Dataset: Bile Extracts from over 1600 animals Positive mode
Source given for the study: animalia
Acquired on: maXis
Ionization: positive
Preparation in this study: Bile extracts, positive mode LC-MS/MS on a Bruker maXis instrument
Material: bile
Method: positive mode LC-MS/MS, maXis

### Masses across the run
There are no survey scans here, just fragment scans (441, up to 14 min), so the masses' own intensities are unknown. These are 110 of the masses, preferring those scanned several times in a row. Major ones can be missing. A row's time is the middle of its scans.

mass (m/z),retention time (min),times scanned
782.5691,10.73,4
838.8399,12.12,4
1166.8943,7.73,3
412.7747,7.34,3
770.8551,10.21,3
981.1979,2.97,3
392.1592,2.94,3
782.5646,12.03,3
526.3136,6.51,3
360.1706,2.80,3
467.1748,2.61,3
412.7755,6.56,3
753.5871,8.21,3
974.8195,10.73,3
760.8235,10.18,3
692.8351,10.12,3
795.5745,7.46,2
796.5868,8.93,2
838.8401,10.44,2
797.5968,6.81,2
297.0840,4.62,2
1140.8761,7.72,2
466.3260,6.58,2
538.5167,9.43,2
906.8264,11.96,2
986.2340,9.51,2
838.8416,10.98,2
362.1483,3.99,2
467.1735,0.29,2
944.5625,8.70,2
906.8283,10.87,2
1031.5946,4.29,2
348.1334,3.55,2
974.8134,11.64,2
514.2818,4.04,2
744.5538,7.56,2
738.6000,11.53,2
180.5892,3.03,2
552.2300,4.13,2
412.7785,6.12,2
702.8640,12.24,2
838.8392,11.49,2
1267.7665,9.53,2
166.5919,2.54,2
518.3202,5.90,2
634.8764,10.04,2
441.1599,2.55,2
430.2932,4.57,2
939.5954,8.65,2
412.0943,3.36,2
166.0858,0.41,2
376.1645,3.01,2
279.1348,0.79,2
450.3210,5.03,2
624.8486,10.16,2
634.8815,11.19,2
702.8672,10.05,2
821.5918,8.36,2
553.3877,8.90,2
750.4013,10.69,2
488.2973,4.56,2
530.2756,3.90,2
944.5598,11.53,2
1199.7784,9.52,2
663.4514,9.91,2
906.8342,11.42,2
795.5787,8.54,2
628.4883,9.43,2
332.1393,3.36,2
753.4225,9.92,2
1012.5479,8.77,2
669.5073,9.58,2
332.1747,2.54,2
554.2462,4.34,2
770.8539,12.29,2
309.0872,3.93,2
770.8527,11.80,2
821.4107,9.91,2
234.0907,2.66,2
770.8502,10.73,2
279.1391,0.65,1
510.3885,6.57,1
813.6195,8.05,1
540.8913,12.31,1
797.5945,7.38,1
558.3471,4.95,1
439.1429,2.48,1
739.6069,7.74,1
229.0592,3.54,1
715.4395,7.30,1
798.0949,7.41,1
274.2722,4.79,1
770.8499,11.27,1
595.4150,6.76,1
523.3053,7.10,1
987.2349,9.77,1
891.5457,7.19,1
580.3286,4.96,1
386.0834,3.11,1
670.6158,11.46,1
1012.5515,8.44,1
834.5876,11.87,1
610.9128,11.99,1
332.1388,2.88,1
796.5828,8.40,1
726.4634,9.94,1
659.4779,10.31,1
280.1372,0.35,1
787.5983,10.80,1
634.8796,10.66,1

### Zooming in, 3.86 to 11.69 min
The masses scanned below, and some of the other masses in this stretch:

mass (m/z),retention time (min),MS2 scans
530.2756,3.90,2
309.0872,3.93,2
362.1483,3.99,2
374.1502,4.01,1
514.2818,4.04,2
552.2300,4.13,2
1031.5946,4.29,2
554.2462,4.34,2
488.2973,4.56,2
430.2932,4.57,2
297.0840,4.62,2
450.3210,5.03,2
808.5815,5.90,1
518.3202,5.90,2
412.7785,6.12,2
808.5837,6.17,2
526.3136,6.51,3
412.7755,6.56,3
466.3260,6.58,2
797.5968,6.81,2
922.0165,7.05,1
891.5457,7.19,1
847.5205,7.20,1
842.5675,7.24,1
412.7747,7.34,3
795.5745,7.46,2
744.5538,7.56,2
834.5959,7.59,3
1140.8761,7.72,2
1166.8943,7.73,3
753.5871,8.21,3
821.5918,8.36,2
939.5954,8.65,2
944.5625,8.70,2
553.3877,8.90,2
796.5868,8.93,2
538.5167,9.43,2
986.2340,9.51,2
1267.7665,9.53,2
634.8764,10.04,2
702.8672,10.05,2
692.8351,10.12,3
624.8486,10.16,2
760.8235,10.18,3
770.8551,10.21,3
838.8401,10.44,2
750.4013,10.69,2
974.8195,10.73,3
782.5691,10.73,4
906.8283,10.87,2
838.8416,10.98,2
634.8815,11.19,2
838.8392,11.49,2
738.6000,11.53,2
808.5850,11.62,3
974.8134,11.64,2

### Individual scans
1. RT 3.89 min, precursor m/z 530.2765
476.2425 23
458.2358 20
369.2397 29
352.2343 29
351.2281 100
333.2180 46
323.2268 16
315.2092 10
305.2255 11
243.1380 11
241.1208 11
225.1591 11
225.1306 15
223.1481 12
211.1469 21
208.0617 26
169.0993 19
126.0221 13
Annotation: Composition C26H44NO8S+; not identified further. Likely class: Steroids and steroid derivatives.
Candidates for C26H43NO8S [M+H]+, with the chance of each: CC(C=CC(=O)NCCS(=O)(=O)O)C1CCC2C3C(O)C(O)C4CC(O)CCC4(C)C3CC(O)C12C, p=0.12; CC(CCC(=O)NCCS(=O)(=O)O)C1CCC2C3C(OO)C=C4CC(O)CCC4(C)C3CC(O)C12C (in silico), p=0.03; something else, p=0.85
Peaks: m/z 126.0221 C2H8NO3S+; m/z 208.0617 C10H10NO4+; m/z 211.1469 C16H19+; m/z 223.1481 C17H19+; m/z 225.1306 C13H21OS+; m/z 241.1208 C16H17O2+; m/z 243.1380 C16H19O2+; m/z 305.2255 C23H29+; m/z 315.2092 C24H27+; m/z 369.2397 C24H33O3+; m/z 458.2358 C26H36NO4S+

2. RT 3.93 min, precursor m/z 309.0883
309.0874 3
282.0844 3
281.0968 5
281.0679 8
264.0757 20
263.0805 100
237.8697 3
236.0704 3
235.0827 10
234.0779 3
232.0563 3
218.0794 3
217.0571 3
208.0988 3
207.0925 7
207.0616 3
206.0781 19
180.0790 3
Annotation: Tentatively Flazin, O=C(O)c1cc2c([nH]c3ccccc32)c(-c2ccc(CO)o2)n1 (C17H12N2O4, [M+H]+). A better scan would help confirm this.
Candidates for C17H12N2O4 [M+H]+, with the chance of each: Flazin, O=C(O)c1cc2c([nH]c3ccccc32)c(-c2ccc(CO)o2)n1, p=0.57; something else, p=0.43
Peaks: m/z 207.0925 C14H11N2+; m/z 263.0805 C16H11N2O2+ (CH2O2 lost); m/z 309.0874 C17H13N2O4+ precursor

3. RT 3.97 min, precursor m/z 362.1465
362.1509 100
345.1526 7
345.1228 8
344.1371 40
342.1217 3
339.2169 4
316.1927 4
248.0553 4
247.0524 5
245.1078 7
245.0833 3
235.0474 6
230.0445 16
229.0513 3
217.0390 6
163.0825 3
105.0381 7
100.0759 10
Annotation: Neutral losses: NH3 to 345.1228, H2O to 344.1371. Candidate ion formulas, none certain: C19H21N3NaO3+ 0.27. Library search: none.

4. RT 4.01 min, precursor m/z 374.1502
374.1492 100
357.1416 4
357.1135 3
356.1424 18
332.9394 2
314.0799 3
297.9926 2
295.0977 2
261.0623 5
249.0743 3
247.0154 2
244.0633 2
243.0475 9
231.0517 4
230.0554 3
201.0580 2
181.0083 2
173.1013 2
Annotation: Tentative composition C19H21FN3O4+. Likely class: Quinolines and derivatives.
Candidates for C19H20FN3O4 [M+H]+, with the chance of each: N-acetylciprofloxacin, CC(=O)N1CCN(c2cc3c(cc2F)c(=O)c(C(=O)O)cn3C2CC2)CC1, p=0.40; something else, p=0.60
Peaks: m/z 231.0517 C12H9NO4+•; m/z 249.0743 C11H11N3O4+•; m/z 295.0977 C18H15O4+ (CH6FN3 lost); m/z 314.0799 C17H13FNO4+ (C2H8N2 lost); m/z 356.1424 C19H19FN3O3+ (H2O lost); m/z 374.1492 C19H21FN3O4+ precursor

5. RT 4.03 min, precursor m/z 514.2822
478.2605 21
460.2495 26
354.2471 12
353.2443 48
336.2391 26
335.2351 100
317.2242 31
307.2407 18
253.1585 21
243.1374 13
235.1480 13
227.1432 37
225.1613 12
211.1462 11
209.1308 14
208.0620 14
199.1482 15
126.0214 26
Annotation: [M+H]+ of C26H43NO7S, probably 7-oxo-taurodeoxycholate, CC(CCC(=O)NCCS(=O)(=O)O)C1CCC2C3C(=O)CC4CC(O)CCC4(C)C3CC(O)C12C. Likely class: Steroids and steroid derivatives.
Candidates for C26H43NO7S [M+H]+, with the chance of each: 7-oxo-taurodeoxycholate, CC(CCC(=O)NCCS(=O)(=O)O)C1CCC2C3C(=O)CC4CC(O)CCC4(C)C3CC(O)C12C, p=0.70; something else, p=0.30
Peaks: m/z 126.0214 C2H8NO3S+; m/z 199.1482 C15H19+; m/z 208.0620 C7H14NO4S+ from *C(C)CCC(=O)NCCS(=O)(=O)O; m/z 209.1308 C16H17+; m/z 227.1432 C16H19O+; m/z 235.1480 C18H19+; m/z 243.1374 C16H19O2+; m/z 253.1585 C18H21O+; m/z 307.2407 C23H31+; m/z 317.2242 C24H29+; m/z 335.2351 C24H31O+; m/z 460.2495 C26H38NO4S+ (3 H2O lost); m/z 478.2605 C26H40NO5S+ (2 H2O lost)

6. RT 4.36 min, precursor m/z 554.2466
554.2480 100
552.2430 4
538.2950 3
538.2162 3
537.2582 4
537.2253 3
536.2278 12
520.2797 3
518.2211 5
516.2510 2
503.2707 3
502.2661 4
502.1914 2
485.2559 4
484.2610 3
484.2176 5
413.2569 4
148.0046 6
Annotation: Tentative composition C29H36N3O8+. A better scan would help confirm this.

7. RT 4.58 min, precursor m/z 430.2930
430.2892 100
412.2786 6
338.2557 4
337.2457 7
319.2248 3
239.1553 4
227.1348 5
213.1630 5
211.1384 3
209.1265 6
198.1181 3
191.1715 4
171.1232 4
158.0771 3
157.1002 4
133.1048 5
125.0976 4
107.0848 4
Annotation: Composition C24H41NNaO4+; not identified further. Another ion of the same compound would help confirm this.

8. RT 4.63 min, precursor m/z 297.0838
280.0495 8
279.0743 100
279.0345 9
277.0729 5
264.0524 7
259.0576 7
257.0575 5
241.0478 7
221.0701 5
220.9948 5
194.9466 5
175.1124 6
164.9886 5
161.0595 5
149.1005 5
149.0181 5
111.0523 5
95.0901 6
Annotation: Tentatively Flunixin, Cc1c(Nc2ncccc2C(=O)O)cccc1C(F)(F)F (C14H11F3N2O2, [M+H]+). Likely class: Benzene and substituted derivatives.
Candidates for C14H11F3N2O2 [M+H]+, with the chance of each: Flunixin, Cc1c(Nc2ncccc2C(=O)O)cccc1C(F)(F)F, p=0.60; something else, p=0.40
Peaks: m/z 161.0595 C10H9O2+; m/z 241.0478 C12H8F3O2+ (C2H4N2 lost); m/z 279.0743 C14H10F3N2O+ (H2O lost)

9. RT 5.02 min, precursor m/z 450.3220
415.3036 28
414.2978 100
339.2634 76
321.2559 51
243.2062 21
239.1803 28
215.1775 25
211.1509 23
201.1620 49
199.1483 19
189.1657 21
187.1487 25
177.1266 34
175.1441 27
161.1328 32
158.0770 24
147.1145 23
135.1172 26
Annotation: [M+H]+ of C26H43NO5, probably Glycoursodeoxycholic acid, CC(CCC(=O)NCC(=O)O)C1CCC2C3C(O)CC4CC(O)CCC4(C)C3CCC12C. Likely class: Steroids and steroid derivatives.
Candidates for C26H43NO5 [M+H]+, with the chance of each: Glycoursodeoxycholic acid, CC(CCC(=O)NCC(=O)O)C1CCC2C3C(O)CC4CC(O)CCC4(C)C3CCC12C, p=0.81; glycodeoxycholic acid, CC(CCC(=O)NCC(=O)O)C1CCC2C3CCC4CC(O)CCC4(C)C3CC(O)C12C, p=0.03; something else, p=0.16
Peaks: m/z 135.1172 C10H15+; m/z 161.1328 C12H17+; m/z 177.1266 C12H17O+; m/z 187.1487 C14H19+; m/z 199.1483 C15H19+; m/z 239.1803 C18H23+; m/z 321.2559 C24H33+; m/z 414.2978 C26H40NO3+ (2 H2O lost)

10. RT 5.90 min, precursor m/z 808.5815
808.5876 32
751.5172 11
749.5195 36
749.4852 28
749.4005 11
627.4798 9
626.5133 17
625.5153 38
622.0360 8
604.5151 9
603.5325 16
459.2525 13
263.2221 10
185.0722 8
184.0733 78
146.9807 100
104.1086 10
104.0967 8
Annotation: Tentative composition C46H83NO8P+.

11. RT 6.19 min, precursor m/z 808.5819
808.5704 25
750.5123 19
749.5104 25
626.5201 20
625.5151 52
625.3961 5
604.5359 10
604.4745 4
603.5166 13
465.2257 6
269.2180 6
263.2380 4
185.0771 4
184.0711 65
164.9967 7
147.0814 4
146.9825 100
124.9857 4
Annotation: Composition C46H83NO8P+; not identified further.

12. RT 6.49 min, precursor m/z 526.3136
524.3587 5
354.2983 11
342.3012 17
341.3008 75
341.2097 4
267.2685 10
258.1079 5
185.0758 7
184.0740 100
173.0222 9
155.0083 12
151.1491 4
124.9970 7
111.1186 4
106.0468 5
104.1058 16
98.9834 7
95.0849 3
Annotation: Tentatively the lipid LPS 18:0 (C24H48NO9P, [M+H]+).
Peaks: m/z 98.9834 H4O4P+; m/z 104.1058 C5H14NO+; m/z 184.0740 C5H15NO4P+; m/z 258.1079 C8H21NO6P+; m/z 267.2685 C18H35O+; m/z 342.3012 C20H40NO3+; m/z 354.2983 C21H40NO3+

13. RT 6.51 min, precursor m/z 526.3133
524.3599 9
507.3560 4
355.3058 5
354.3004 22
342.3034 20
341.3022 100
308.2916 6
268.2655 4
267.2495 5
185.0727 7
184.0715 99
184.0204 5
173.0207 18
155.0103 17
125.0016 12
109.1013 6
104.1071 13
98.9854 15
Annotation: Tentatively the lipid LPS 18:0 (C24H48NO9P, [M+H]+).
Peaks: m/z 104.1071 C5H14NO+; m/z 109.1013 C8H13+; m/z 155.0103 C3H8O5P+; m/z 173.0207 C3H10O6P+; m/z 341.3022 C21H41O3+; m/z 354.3004 C21H40NO3+

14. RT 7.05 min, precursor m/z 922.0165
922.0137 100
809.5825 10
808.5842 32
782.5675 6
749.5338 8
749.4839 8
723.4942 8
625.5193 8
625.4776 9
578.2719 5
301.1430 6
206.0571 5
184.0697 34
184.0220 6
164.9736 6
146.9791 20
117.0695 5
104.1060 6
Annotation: By mass alone: 117.0695 C9H9+, 104.1060 C5H14NO+. Often a marker: 104.1060 (choline); isomers are possible. Formula: undetermined. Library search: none.

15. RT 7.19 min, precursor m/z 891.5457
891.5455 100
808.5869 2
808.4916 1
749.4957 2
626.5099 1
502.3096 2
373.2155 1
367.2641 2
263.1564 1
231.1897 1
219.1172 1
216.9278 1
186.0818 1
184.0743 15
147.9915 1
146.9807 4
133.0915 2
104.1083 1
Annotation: Tentative composition C48H80N2O11P+.
Peaks: m/z 146.9807 C3HNO6+•; m/z 219.1172 C17H15+; m/z 367.2641 C25H35O2+; m/z 808.4916 C47H71NO8P+; m/z 891.5455 C48H80N2O11P+ precursor

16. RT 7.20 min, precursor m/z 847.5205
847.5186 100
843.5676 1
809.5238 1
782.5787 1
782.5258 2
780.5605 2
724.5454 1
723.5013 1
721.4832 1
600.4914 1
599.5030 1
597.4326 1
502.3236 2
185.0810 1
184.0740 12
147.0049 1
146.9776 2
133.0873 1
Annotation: Probably PS 40:9, C46H72NO10P, as [M+NH4]+.
Peaks: m/z 147.0049 CH8O6P+; m/z 184.0740 C5H15NO4P+; m/z 185.0810 C9H13O4+; m/z 847.5186 C46H76N2O10P+ precursor

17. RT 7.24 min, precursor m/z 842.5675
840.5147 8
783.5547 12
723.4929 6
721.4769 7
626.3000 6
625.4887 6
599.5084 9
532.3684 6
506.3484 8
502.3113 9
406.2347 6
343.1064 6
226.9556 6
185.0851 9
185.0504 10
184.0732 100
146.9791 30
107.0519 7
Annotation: Tentative composition C49H81NO8P+.
Peaks: m/z 184.0732 C5H15NO4P+; m/z 343.1064 C19H20O4P+; m/z 502.3113 C29H45NO4P+; m/z 721.4769 C41H70O8P+; m/z 783.5547 C47H78NO6P+•

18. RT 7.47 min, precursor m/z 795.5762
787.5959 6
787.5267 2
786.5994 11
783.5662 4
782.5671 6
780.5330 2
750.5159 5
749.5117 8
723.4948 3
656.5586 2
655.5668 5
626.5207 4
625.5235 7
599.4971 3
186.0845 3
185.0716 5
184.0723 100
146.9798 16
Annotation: Tentative composition C45H81NO8P+.

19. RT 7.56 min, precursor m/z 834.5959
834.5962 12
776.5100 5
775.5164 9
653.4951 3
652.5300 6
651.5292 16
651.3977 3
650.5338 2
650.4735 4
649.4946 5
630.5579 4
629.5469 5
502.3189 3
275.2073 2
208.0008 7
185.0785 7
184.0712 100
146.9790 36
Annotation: Tentative composition C48H85NO8P+. A better scan would help confirm this.

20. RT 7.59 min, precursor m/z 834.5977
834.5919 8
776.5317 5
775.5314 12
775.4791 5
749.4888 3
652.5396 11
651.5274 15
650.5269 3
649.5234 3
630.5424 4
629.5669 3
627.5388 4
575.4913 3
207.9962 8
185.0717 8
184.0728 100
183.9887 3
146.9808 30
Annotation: C48H85NO8P+; most likely C48H84NO8P as [M+H]+. No structure assigned. Likely class: Glycerophospholipids. A better scan would help confirm this.
Peaks: m/z 184.0728 C5H15NO4P+; m/z 627.5388 C41H71O4+; m/z 775.5314 C45H76O8P+ (C3H9N lost); m/z 834.5919 C48H85NO8P+ precursor

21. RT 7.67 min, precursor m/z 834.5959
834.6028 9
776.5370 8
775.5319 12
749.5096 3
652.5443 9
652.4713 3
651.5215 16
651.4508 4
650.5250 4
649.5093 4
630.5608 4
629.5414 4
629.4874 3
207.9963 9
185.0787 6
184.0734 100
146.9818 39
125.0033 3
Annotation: C48H85NO8P+; most likely C48H84NO8P as [M+H]+. No structure assigned. Likely class: Glycerophospholipids. A better scan would help confirm this.
Peaks: m/z 184.0734 C5H15NO4P+; m/z 775.5319 C45H76O8P+ (C3H9N lost); m/z 834.6028 C48H85NO8P+ precursor

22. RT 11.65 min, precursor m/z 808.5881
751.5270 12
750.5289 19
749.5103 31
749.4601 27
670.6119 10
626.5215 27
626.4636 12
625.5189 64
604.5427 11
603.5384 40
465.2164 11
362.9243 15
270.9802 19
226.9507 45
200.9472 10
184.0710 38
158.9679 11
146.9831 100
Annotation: Tentatively the lipid PC O-38:6;O (C46H82NO8P, [M+H]+). A better scan would help confirm this.
Peaks: m/z 146.9831 C4H4O4P+; m/z 158.9679 CH4O7P+; m/z 670.6119 C44H80NO3+; m/z 749.5103 C43H74O8P+ (C3H9N lost); m/z 751.5270 C43H76O8P+ (C3H7N lost)

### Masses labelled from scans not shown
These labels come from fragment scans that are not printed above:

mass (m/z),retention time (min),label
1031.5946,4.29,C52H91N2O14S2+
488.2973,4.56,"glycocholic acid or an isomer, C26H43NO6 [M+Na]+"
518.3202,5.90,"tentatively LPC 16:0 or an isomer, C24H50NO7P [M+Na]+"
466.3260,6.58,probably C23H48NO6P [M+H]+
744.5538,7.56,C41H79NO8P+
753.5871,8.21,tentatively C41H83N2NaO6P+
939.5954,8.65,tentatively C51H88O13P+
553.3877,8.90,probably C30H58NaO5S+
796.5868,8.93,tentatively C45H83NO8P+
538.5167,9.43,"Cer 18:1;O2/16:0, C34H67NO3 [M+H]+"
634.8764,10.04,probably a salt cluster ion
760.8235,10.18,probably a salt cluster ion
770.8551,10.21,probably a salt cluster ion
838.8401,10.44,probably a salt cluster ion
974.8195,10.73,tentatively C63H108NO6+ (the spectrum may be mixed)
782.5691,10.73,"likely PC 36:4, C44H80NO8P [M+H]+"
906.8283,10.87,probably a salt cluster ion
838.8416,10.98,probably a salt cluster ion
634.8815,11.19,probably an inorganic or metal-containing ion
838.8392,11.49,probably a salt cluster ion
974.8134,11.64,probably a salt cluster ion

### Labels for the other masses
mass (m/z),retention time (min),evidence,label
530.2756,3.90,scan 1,C26H44NO8S+
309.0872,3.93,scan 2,"tentatively Flazin, C17H12N2O4 [M+H]+"
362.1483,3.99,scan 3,unlabelled
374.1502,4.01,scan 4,tentatively C19H21FN3O4+
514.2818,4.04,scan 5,"likely 7-oxo-taurodeoxycholate, C26H43NO7S [M+H]+"
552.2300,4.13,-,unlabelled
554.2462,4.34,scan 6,tentatively C29H36N3O8+
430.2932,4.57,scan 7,probably C24H41NNaO4+
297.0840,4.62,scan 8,"tentatively Flunixin, C14H11F3N2O2 [M+H]+"
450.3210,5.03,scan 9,"likely Glycoursodeoxycholic acid, C26H43NO5 [M+H]+"
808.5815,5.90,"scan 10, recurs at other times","tentatively C46H83NO8P+ (perhaps background, or a peak's tail)"
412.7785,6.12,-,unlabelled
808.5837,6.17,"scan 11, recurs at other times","probably C46H83NO8P+ (perhaps background, or a peak's tail)"
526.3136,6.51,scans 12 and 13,"tentatively LPS 18:0, C24H48NO9P [M+H]+"
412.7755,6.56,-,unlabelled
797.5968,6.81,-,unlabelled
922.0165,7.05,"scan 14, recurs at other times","unlabelled (perhaps background, or a peak's tail)"
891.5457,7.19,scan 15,tentatively C48H80N2O11P+
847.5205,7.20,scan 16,"likely PS 40:9, C46H72NO10P [M+NH4]+"
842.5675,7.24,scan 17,tentatively C49H81NO8P+
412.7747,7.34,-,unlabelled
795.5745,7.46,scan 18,perhaps an isotope peak of C45H81NO8P+
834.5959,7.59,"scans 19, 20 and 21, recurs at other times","probably C48H84NO8P [M+H]+ (perhaps background, or a peak's tail)"
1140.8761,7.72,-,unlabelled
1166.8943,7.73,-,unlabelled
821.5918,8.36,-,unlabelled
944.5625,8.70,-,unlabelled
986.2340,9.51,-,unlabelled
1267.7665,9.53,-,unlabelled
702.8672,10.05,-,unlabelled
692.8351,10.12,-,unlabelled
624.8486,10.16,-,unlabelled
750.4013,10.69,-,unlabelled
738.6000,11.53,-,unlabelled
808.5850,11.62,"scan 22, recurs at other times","tentatively PC O-38:6;O, C46H82NO8P [M+H]+ (perhaps background, or a peak's tail)"